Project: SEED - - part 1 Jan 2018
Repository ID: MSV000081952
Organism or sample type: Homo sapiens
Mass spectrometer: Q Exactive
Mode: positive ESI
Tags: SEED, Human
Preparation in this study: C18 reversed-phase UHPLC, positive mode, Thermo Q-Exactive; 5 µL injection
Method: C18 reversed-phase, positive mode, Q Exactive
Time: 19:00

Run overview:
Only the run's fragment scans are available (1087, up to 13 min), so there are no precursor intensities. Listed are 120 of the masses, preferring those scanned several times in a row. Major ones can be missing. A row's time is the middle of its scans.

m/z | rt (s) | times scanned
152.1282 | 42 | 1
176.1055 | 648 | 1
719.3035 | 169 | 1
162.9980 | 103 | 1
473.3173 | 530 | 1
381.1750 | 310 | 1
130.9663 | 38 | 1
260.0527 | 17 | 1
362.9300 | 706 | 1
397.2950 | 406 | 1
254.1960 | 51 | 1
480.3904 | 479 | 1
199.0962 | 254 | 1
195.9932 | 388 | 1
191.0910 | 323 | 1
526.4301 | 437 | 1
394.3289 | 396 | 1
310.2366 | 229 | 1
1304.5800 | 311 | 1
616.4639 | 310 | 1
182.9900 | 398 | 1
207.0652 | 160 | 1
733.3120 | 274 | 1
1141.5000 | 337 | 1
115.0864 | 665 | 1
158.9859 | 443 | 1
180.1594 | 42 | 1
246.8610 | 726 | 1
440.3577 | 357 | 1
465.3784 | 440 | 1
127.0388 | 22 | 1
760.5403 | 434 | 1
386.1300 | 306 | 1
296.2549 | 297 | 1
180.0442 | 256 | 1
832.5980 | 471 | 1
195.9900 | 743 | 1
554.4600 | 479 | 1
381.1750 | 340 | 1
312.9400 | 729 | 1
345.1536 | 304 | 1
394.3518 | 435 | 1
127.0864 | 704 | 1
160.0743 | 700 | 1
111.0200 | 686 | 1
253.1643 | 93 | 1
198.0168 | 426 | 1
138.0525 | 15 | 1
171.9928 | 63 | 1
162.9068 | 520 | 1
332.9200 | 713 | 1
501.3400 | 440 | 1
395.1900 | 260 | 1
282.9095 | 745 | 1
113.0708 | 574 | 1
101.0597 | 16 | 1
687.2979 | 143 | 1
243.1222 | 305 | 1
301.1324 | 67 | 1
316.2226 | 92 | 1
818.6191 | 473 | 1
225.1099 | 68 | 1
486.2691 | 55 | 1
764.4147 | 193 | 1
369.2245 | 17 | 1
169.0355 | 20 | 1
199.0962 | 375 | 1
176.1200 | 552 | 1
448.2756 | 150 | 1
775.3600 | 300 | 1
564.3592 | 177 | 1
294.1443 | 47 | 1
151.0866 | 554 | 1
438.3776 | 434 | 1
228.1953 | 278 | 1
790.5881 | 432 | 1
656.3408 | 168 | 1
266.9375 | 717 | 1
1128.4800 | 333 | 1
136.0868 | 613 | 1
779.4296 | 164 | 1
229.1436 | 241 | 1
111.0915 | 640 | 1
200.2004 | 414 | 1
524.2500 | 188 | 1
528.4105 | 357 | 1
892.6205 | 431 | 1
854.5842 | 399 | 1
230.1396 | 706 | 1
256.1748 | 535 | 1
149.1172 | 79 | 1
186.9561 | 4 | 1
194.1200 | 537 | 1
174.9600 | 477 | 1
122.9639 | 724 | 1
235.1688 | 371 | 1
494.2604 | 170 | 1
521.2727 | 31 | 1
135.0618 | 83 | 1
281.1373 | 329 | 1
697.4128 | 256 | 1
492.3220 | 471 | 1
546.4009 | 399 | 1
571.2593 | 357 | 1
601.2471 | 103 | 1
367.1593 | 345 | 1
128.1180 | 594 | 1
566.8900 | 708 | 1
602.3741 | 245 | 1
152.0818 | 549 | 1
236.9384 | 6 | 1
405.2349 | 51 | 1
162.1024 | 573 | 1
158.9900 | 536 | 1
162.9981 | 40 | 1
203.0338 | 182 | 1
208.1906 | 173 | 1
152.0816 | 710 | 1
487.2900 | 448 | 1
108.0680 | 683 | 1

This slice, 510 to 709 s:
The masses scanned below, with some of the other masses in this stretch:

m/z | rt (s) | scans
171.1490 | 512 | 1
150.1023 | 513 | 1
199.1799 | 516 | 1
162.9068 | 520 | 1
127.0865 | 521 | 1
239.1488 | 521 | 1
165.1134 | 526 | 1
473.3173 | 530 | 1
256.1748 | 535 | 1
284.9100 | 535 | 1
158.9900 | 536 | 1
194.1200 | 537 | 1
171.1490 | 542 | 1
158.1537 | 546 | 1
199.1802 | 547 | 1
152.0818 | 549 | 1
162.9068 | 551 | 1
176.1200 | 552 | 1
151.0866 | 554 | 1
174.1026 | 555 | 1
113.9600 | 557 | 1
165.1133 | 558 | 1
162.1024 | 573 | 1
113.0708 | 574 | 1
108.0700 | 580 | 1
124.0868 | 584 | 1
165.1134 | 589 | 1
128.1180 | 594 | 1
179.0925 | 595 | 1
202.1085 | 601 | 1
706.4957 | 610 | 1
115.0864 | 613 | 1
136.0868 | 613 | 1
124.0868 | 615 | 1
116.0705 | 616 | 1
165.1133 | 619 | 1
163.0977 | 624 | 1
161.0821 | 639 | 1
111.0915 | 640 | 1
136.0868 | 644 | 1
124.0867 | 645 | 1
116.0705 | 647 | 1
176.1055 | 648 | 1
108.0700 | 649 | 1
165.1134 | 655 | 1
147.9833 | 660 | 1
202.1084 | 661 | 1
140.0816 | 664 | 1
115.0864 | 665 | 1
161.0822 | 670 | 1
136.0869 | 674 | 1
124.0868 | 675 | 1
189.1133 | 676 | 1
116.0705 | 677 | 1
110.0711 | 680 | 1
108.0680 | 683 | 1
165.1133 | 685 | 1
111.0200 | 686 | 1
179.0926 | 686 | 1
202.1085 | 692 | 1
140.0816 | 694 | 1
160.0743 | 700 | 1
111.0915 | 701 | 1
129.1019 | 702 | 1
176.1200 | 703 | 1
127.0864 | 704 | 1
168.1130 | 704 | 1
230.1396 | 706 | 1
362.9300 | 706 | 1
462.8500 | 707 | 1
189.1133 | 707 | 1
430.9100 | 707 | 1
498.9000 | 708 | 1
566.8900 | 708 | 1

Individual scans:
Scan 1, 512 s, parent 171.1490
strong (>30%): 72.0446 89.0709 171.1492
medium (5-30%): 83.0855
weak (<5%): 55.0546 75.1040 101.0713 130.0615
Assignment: C9H19N2O+; most likely C9H18N2O as [M+H]+. No structure assigned.
Possible structures for C9H18N2O [M+H]+ (probability):
  3-Cyclohexyl-1,1-dimethylurea, CN(C)C(=O)NC1CCCCC1 28%
  other 72%
Peak formulas, by exact mass:
  55.0546 C4H7+
  72.0446 C3H6NO+ loss of C6H13N
  83.0855 C6H11+ loss of C3H8N2O
  89.0709 C3H9N2O+ loss of C6H10
  171.1492 C9H19N2O+ precursor

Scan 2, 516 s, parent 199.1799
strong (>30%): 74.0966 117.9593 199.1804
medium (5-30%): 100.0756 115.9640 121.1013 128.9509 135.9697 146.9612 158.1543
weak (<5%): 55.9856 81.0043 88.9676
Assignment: C11H23N2O+; most likely C11H22N2O as [M+H]+. No structure assigned.
Possible structures for C11H22N2O [M+H]+ (probability):
  3-cyclohexyl-1,1-diethylurea, CCN(CC)C(=O)NC1CCCCC1 35%
  other 65%
Peak formulas, by exact mass:
  74.0966 C4H12N+
  100.0756 C5H10NO+ loss of C6H13N
  121.1013 C9H13+
  158.1543 C9H20NO+ loss of C2H3N
  199.1804 C11H23N2O+ precursor

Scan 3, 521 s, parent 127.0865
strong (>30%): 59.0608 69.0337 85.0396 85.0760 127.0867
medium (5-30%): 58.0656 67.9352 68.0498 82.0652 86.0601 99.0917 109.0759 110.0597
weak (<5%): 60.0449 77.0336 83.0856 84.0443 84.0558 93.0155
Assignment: Ion formula C6H11N2O+; adduct and structure open.
Peak formulas, by exact mass:
  58.0656 C3H8N+ loss of C3H3NO
  59.0608 C2H7N2+ loss of C4H4O
  60.0449 C2H6NO+ loss of C4H5N
  68.0498 C4H6N+ loss of C2H5NO
  69.0337 C4H5O+ loss of C2H6N2
  82.0652 C5H8N+ loss of CH3NO
  84.0443 C4H6NO+ loss of C2H5N
  85.0396 C3H5N2O+ loss of C3H6
  85.0760 C4H9N2+ loss of C2H2O
  86.0601 C4H8NO+ loss of C2H3N
  99.0917 C5H11N2+ loss of CO
  109.0759 C6H9N2+ loss of H2O
  110.0597 C6H8NO+ loss of NH3
  127.0867 C6H11N2O+ precursor

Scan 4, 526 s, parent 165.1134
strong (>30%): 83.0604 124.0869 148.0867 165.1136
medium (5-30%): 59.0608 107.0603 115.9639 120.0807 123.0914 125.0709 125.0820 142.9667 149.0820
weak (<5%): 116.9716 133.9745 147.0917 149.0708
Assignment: Ion formula C8H13N4+; adduct and structure open.
Peak formulas, by exact mass:
  59.0608 C2H7N2+
  83.0604 C4H7N2+ loss of C4H6N2
  107.0603 C6H7N2+ loss of C2H6N2
  123.0914 C7H11N2+ loss of CH2N2
  124.0869 C6H10N3+ loss of C2H3N
  125.0820 C5H9N4+ loss of C3H4
  148.0867 C8H10N3+ loss of NH3
  149.0820 C7H9N4+ loss of CH4
  165.1136 C8H13N4+ precursor

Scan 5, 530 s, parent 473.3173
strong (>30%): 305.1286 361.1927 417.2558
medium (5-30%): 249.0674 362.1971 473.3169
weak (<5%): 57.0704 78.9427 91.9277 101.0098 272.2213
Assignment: C29H46O3P+; most likely C29H45O3P as [M+H]+. No structure assigned. Likely class: Benzene and substituted derivatives.
Possible structures for C29H45O3P [M+H]+ (probability):
  CC(C)(C)c1ccc(OP(C)(=O)Oc2ccc(C(C)(C)C)cc2C(C)(C)C)c(C(C)(C)C)c1 25%
  bis(2,4-ditert-butylphenyl) methyl phosphite, COP(Oc1ccc(C(C)(C)C)cc1C(C)(C)C)Oc1ccc(C(C)(C)C)cc1C(C)(C)C 14%
  Cc1cc(C(C)(C)C)c(OP(O)Oc2ccc(C(C)(C)C)cc2C(C)(C)C)c(C(C)(C)C)c1 11%
  other 50%
Peak formulas, by exact mass:
  249.0674 C13H14O3P+
  361.1927 C21H30O3P+
  417.2558 C25H38O3P+ loss of C4H8
  473.3169 C29H46O3P+ precursor

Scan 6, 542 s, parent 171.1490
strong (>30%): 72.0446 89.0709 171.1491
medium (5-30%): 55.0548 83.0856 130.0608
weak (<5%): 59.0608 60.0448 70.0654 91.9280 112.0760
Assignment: C9H19N2O+; most likely C9H18N2O as [M+H]+. No structure assigned.
Possible structures for C9H18N2O [M+H]+ (probability):
  3-Cyclohexyl-1,1-dimethylurea, CN(C)C(=O)NC1CCCCC1 28%
  other 72%
Peak formulas, by exact mass:
  55.0548 C4H7+
  72.0446 C3H6NO+ loss of C6H13N
  83.0856 C6H11+ loss of C3H8N2O
  89.0709 C3H9N2O+ loss of C6H10
  171.1491 C9H19N2O+ precursor

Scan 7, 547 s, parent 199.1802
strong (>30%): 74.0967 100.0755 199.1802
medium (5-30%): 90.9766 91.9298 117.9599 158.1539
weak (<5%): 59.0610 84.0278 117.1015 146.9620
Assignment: C11H23N2O+; most likely C11H22N2O as [M+H]+. No structure assigned. Likely class: Organic carbonic acids and derivatives.
Possible structures for C11H22N2O [M+H]+ (probability):
  3-cyclohexyl-1,1-diethylurea, CCN(CC)C(=O)NC1CCCCC1 35%
  other 65%
Peak formulas, by exact mass:
  74.0967 C4H12N+
  100.0755 C5H10NO+ loss of C6H13N
  117.1015 C5H13N2O+ loss of C6H10
  158.1539 C9H20NO+ loss of C2H3N
  199.1802 C11H23N2O+ precursor

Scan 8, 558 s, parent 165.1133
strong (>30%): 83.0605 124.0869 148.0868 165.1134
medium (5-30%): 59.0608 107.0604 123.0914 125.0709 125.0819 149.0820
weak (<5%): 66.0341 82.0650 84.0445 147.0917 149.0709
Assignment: Ion formula C8H13N4+; adduct and structure open.
Peak formulas, by exact mass:
  59.0608 C2H7N2+
  83.0605 C4H7N2+ loss of C4H6N2
  107.0604 C6H7N2+ loss of C2H6N2
  123.0914 C7H11N2+ loss of CH2N2
  124.0869 C6H10N3+ loss of C2H3N
  125.0819 C5H9N4+ loss of C3H4
  148.0868 C8H10N3+ loss of NH3
  149.0820 C7H9N4+ loss of CH4
  165.1134 C8H13N4+ precursor

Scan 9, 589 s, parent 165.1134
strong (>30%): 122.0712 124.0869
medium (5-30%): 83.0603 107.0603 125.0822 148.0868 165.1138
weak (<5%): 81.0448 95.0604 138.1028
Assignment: Ion formula C8H13N4+; adduct and structure open.
Peak formulas, by exact mass:
  83.0603 C4H7N2+ loss of C4H6N2
  107.0603 C6H7N2+ loss of C2H6N2
  122.0712 C6H8N3+ loss of C2H5N
  124.0869 C6H10N3+ loss of C2H3N
  125.0822 C5H9N4+ loss of C3H4
  148.0868 C8H10N3+ loss of NH3
  165.1138 C8H13N4+ precursor

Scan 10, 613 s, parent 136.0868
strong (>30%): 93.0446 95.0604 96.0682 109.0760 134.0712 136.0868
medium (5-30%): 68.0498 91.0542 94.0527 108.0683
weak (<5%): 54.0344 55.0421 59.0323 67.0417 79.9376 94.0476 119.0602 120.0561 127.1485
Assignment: Ion formula C7H10N3+; adduct and structure open.
Peak formulas, by exact mass:
  54.0344 C3H4N+ loss of C4H6N2
  68.0498 C4H6N+ loss of C3H4N2
  93.0446 C5H5N2+ loss of C2H5N
  94.0527 C5H6N2+•
  95.0604 C5H7N2+ loss of C2H3N
  108.0683 C6H8N2+•
  109.0760 C6H9N2+ loss of HCN
  119.0602 C7H7N2+ loss of NH3
  120.0561 C6H6N3+ loss of CH4
  136.0868 C7H10N3+ precursor

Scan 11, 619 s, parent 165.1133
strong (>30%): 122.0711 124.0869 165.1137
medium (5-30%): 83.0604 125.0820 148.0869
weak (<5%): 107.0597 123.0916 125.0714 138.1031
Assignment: Ion formula C8H13N4+; adduct and structure open.
Peak formulas, by exact mass:
  83.0604 C4H7N2+ loss of C4H6N2
  122.0711 C6H8N3+ loss of C2H5N
  123.0916 C7H11N2+ loss of CH2N2
  124.0869 C6H10N3+ loss of C2H3N
  125.0820 C5H9N4+ loss of C3H4
  138.1031 C7H12N3+ loss of HCN
  148.0869 C8H10N3+ loss of NH3
  165.1137 C8H13N4+ precursor

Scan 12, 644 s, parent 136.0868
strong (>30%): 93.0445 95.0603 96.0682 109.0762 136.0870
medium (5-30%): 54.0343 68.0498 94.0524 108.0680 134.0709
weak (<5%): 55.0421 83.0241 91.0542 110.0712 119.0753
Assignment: Ion formula C7H10N3+; adduct and structure open.
Peak formulas, by exact mass:
  54.0343 C3H4N+ loss of C4H6N2
  68.0498 C4H6N+ loss of C3H4N2
  93.0445 C5H5N2+ loss of C2H5N
  94.0524 C5H6N2+•
  95.0603 C5H7N2+ loss of C2H3N
  108.0680 C6H8N2+•
  109.0762 C6H9N2+ loss of HCN
  136.0870 C7H10N3+ precursor

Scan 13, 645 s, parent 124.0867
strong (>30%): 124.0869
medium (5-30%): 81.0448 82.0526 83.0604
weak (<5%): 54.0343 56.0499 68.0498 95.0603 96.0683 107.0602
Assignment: Ion formula C6H10N3+; adduct and structure open.
Peak formulas, by exact mass:
  54.0343 C3H4N+ loss of C3H6N2
  56.0499 C3H6N+ loss of C3H4N2
  68.0498 C4H6N+ loss of C2H4N2
  81.0448 C4H5N2+ loss of C2H5N
  83.0604 C4H7N2+ loss of C2H3N
  95.0603 C5H7N2+ loss of CH3N
  107.0602 C6H7N2+ loss of NH3
  124.0869 C6H10N3+ precursor

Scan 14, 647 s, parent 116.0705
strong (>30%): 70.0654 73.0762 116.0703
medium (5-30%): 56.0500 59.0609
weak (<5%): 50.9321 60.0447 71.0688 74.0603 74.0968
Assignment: Best structure, with high confidence: Proline, O=C(O)C1CCCN1 (C5H9NO2, [M+H]+). Likely class: Carboxylic acids and derivatives.
Possible structures for C5H9NO2 [M+H]+ (probability):
  Proline, O=C(O)C1CCCN1 92%
  other 8%
Peak formulas, by exact mass:
  56.0500 C3H6N+ loss of C2H4O2
  70.0654 C4H8N+ pyrrolinium (proline/pyrrolidine immonium)
  116.0703 C5H10NO2+ precursor

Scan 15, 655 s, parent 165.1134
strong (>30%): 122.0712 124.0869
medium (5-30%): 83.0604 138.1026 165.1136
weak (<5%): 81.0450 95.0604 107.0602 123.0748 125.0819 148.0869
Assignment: Ion formula C8H13N4+; adduct and structure open.
Peak formulas, by exact mass:
  81.0450 C4H5N2+ loss of C4H8N2
  83.0604 C4H7N2+ loss of C4H6N2
  122.0712 C6H8N3+ loss of C2H5N
  124.0869 C6H10N3+ loss of C2H3N
  138.1026 C7H12N3+ loss of HCN
  148.0869 C8H10N3+ loss of NH3
  165.1136 C8H13N4+ precursor

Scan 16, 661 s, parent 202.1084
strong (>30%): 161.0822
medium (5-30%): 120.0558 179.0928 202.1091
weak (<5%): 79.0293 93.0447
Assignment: Ion formula C10H12N5+; adduct and structure open.
Peak formulas, by exact mass:
  120.0558 C6H6N3+ loss of C4H6N2
  161.0822 C8H9N4+ loss of C2H3N
  202.1091 C10H12N5+ precursor

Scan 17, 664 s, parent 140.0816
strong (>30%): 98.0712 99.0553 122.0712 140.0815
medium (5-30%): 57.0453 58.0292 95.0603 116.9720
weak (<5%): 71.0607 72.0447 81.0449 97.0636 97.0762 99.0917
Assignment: Ion formula C6H10N3O+; adduct and structure open. Likely class: Organonitrogen compounds.
Peak formulas, by exact mass:
  57.0453 C2H5N2+ loss of C4H5NO
  58.0292 C2H4NO+ loss of C4H6N2
  71.0607 C3H7N2+ loss of C3H3NO
  95.0603 C5H7N2+ loss of CH3NO
  98.0712 C4H8N3+ loss of C2H2O
  99.0553 C4H7N2O+ loss of C2H3N
  122.0712 C6H8N3+ loss of H2O
  140.0815 C6H10N3O+ precursor

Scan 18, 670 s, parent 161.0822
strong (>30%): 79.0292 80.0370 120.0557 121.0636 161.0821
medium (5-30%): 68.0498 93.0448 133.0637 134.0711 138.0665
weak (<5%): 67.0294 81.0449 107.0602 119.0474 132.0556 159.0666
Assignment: Ion formula C8H9N4+; adduct and structure open.
Peak formulas, by exact mass:
  68.0498 C4H6N+ loss of C4H3N3
  79.0292 C4H3N2+ loss of C4H6N2
  80.0370 C4H4N2+•
  93.0448 C5H5N2+ loss of C3H4N2
  107.0602 C6H7N2+ loss of C2H2N2
  120.0557 C6H6N3+ loss of C2H3N
  121.0636 C6H7N3+•
  133.0637 C7H7N3+•
  134.0711 C7H8N3+ loss of HCN
  161.0821 C8H9N4+ precursor

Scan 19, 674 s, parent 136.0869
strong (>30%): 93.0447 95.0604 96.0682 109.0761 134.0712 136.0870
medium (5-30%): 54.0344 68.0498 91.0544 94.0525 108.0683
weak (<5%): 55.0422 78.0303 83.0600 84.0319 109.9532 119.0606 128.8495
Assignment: Ion formula C7H10N3+; adduct and structure open.
Peak formulas, by exact mass:
  54.0344 C3H4N+ loss of C4H6N2
  68.0498 C4H6N+ loss of C3H4N2
  93.0447 C5H5N2+ loss of C2H5N
  94.0525 C5H6N2+•
  95.0604 C5H7N2+ loss of C2H3N
  108.0683 C6H8N2+•
  109.0761 C6H9N2+ loss of HCN
  119.0606 C7H7N2+ loss of NH3
  136.0870 C7H10N3+ precursor

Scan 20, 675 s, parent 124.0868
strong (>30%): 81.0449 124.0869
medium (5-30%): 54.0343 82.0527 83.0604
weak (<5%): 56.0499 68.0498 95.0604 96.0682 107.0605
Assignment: Ion formula C6H10N3+; adduct and structure open.
Peak formulas, by exact mass:
  54.0343 C3H4N+ loss of C3H6N2
  56.0499 C3H6N+ loss of C3H4N2
  68.0498 C4H6N+ loss of C2H4N2
  81.0449 C4H5N2+ loss of C2H5N
  83.0604 C4H7N2+ loss of C2H3N
  95.0604 C5H7N2+ loss of CH3N
  107.0605 C6H7N2+ loss of NH3
  124.0869 C6H10N3+ precursor

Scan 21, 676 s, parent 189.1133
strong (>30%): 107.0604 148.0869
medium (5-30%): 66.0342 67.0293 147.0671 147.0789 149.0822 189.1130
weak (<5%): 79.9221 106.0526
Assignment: Ion formula C10H13N4+; adduct and structure open.
Peak formulas, by exact mass:
  66.0342 C4H4N+
  67.0293 C3H3N2+
  107.0604 C6H7N2+ loss of C4H6N2
  147.0671 C7H7N4+ loss of C3H6
  148.0869 C8H10N3+ loss of C2H3N
  149.0822 C7H9N4+ loss of C3H4
  189.1130 C10H13N4+ precursor

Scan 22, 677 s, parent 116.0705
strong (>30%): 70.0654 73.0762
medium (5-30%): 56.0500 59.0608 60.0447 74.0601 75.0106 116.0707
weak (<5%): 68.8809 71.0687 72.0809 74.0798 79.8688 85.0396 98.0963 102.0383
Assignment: Best structure, with high confidence: Proline, O=C(O)C1CCCN1 (C5H9NO2, [M+H]+).
Possible structures for C5H9NO2 [M+H]+ (probability):
  Proline, O=C(O)C1CCCN1 92%
  other 8%
Peak formulas, by exact mass:
  56.0500 C3H6N+ loss of C2H4O2
  60.0447 C2H6NO+ loss of C3H4O
  70.0654 C4H8N+ pyrrolinium (proline/pyrrolidine immonium)
  74.0601 C3H8NO+ loss of C2H2O
  116.0707 C5H10NO2+ precursor

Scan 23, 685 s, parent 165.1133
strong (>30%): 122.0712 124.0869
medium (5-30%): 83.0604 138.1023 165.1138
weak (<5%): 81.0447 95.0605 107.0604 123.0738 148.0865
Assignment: Ion formula C8H13N4+; adduct and structure open.
Peak formulas, by exact mass:
  81.0447 C4H5N2+ loss of C4H8N2
  83.0604 C4H7N2+ loss of C4H6N2
  95.0605 C5H7N2+ loss of C3H6N2
  122.0712 C6H8N3+ loss of C2H5N
  124.0869 C6H10N3+ loss of C2H3N
  138.1023 C7H12N3+ loss of HCN
  148.0865 C8H10N3+ loss of NH3
  165.1138 C8H13N4+ precursor

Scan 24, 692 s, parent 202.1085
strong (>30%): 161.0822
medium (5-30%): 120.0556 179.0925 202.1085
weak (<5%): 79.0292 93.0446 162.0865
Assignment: Ion formula C10H12N5+; adduct and structure open.
Peak formulas, by exact mass:
  120.0556 C6H6N3+ loss of C4H6N2
  161.0822 C8H9N4+ loss of C2H3N
  202.1085 C10H12N5+ precursor

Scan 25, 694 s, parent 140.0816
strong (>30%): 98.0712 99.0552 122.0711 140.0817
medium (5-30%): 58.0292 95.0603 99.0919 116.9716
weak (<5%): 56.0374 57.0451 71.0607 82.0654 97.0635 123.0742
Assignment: Ion formula C6H10N3O+; adduct and structure open. Likely class: Organonitrogen compounds.
Peak formulas, by exact mass:
  58.0292 C2H4NO+ loss of C4H6N2
  95.0603 C5H7N2+ loss of CH3NO
  98.0712 C4H8N3+ loss of C2H2O
  99.0552 C4H7N2O+ loss of C2H3N
  122.0711 C6H8N3+ loss of H2O
  140.0817 C6H10N3O+ precursor

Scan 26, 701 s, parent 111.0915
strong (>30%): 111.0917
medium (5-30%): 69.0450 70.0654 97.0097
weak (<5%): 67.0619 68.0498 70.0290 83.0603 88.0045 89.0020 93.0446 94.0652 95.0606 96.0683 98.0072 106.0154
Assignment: Ion formula C6H11N2+; adduct and structure open.
Peak formulas, by exact mass:
  68.0498 C4H6N+ loss of C2H5N
  69.0450 C3H5N2+ loss of C3H6
  70.0654 C4H8N+ loss of C2H3N
  83.0603 C4H7N2+ loss of C2H4
  111.0917 C6H11N2+ precursor

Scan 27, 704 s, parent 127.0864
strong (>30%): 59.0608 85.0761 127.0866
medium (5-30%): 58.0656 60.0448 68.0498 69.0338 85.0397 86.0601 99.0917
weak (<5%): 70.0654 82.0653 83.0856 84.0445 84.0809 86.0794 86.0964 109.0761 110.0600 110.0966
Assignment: Ion formula C6H11N2O+; adduct and structure open.
Peak formulas, by exact mass:
  58.0656 C3H8N+ loss of C3H3NO
  59.0608 C2H7N2+ loss of C4H4O
  60.0448 C2H6NO+ loss of C4H5N
  68.0498 C4H6N+ loss of C2H5NO
  69.0338 C4H5O+ loss of C2H6N2
  82.0653 C5H8N+ loss of CH3NO
  85.0397 C3H5N2O+ loss of C3H6
  85.0761 C4H9N2+ loss of C2H2O
  86.0601 C4H8NO+ loss of C2H3N
  99.0917 C5H11N2+ loss of CO
  109.0761 C6H9N2+ loss of H2O
  110.0600 C6H8NO+ loss of NH3
  127.0866 C6H11N2O+ precursor

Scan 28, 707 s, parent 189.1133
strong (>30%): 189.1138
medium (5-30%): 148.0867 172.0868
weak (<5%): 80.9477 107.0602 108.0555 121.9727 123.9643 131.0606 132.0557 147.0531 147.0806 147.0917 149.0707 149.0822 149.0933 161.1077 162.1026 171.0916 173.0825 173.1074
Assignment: Ion formula C10H13N4+; adduct and structure open.
Peak formulas, by exact mass:
  107.0602 C6H7N2+ loss of C4H6N2
  108.0555 C5H6N3+ loss of C5H7N
  131.0606 C8H7N2+ loss of C2H6N2
  132.0557 C7H6N3+ loss of C3H7N
  147.0917 C9H11N2+ loss of CH2N2
  148.0867 C8H10N3+ loss of C2H3N
  149.0822 C7H9N4+ loss of C3H4
  162.1026 C9H12N3+ loss of HCN
  172.0868 C10H10N3+ loss of NH3
  173.0825 C9H9N4+ loss of CH4
  189.1138 C10H13N4+ precursor

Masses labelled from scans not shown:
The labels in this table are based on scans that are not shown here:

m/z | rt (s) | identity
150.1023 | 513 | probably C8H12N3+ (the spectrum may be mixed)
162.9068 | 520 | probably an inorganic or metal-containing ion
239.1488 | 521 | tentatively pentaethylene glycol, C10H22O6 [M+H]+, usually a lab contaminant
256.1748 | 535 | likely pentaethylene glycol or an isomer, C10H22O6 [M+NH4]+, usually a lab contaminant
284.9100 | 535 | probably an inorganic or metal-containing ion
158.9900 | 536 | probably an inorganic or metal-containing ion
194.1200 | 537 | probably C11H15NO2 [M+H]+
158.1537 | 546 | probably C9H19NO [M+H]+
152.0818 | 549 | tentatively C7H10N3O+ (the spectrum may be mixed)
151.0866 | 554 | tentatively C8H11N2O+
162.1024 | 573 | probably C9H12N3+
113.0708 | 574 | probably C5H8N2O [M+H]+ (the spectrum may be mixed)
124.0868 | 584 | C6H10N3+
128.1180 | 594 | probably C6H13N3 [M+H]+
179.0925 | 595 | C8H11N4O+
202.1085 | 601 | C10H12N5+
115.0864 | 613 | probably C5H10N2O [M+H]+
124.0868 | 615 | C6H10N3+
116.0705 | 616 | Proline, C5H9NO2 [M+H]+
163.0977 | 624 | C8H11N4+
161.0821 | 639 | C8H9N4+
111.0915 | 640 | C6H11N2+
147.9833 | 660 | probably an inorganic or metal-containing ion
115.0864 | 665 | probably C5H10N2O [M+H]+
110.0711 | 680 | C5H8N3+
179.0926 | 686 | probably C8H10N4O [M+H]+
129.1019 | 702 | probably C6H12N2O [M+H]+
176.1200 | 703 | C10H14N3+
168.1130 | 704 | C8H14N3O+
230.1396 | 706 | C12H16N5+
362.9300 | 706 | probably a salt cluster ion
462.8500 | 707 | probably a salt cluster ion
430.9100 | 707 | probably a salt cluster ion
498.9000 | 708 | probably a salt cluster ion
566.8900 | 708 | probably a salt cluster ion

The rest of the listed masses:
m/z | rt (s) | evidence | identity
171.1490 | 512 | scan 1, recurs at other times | probably C9H18N2O [M+H]+ (perhaps background, or a peak's tail)
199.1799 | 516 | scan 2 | probably C11H22N2O [M+H]+
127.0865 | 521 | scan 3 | C6H11N2O+
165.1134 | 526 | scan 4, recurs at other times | C8H13N4+ (perhaps background, or a peak's tail)
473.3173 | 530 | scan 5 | probably C29H45O3P [M+H]+
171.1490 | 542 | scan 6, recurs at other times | probably C9H18N2O [M+H]+ (perhaps background, or a peak's tail)
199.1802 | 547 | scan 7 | probably C11H22N2O [M+H]+
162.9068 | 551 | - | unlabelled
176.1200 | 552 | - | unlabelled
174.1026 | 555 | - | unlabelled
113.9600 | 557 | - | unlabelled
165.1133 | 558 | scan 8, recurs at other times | C8H13N4+ (perhaps background, or a peak's tail)
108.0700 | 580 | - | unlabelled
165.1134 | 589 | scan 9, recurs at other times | C8H13N4+ (perhaps background, or a peak's tail)
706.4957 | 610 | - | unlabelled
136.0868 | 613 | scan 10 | C7H10N3+
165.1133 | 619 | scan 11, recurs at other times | C8H13N4+ (perhaps background, or a peak's tail)
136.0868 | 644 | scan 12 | C7H10N3+
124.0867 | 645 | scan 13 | C6H10N3+
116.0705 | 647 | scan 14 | Proline, C5H9NO2 [M+H]+
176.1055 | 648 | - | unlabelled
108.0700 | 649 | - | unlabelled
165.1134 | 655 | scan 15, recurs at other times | C8H13N4+ (perhaps background, or a peak's tail)
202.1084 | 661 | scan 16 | C10H12N5+
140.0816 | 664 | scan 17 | C6H10N3O+
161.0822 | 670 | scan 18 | C8H9N4+
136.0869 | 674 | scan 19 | C7H10N3+
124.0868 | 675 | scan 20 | C6H10N3+
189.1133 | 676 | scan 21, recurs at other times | C10H13N4+ (perhaps background, or a peak's tail)
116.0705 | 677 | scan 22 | Proline, C5H9NO2 [M+H]+
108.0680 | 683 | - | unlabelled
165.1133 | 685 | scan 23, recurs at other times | C8H13N4+ (perhaps background, or a peak's tail)
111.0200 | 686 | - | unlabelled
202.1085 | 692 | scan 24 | C10H12N5+
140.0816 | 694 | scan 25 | C6H10N3O+
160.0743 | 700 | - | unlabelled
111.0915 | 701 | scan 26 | C6H11N2+
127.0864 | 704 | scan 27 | C6H11N2O+
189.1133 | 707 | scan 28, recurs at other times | C10H13N4+ (perhaps background, or a peak's tail)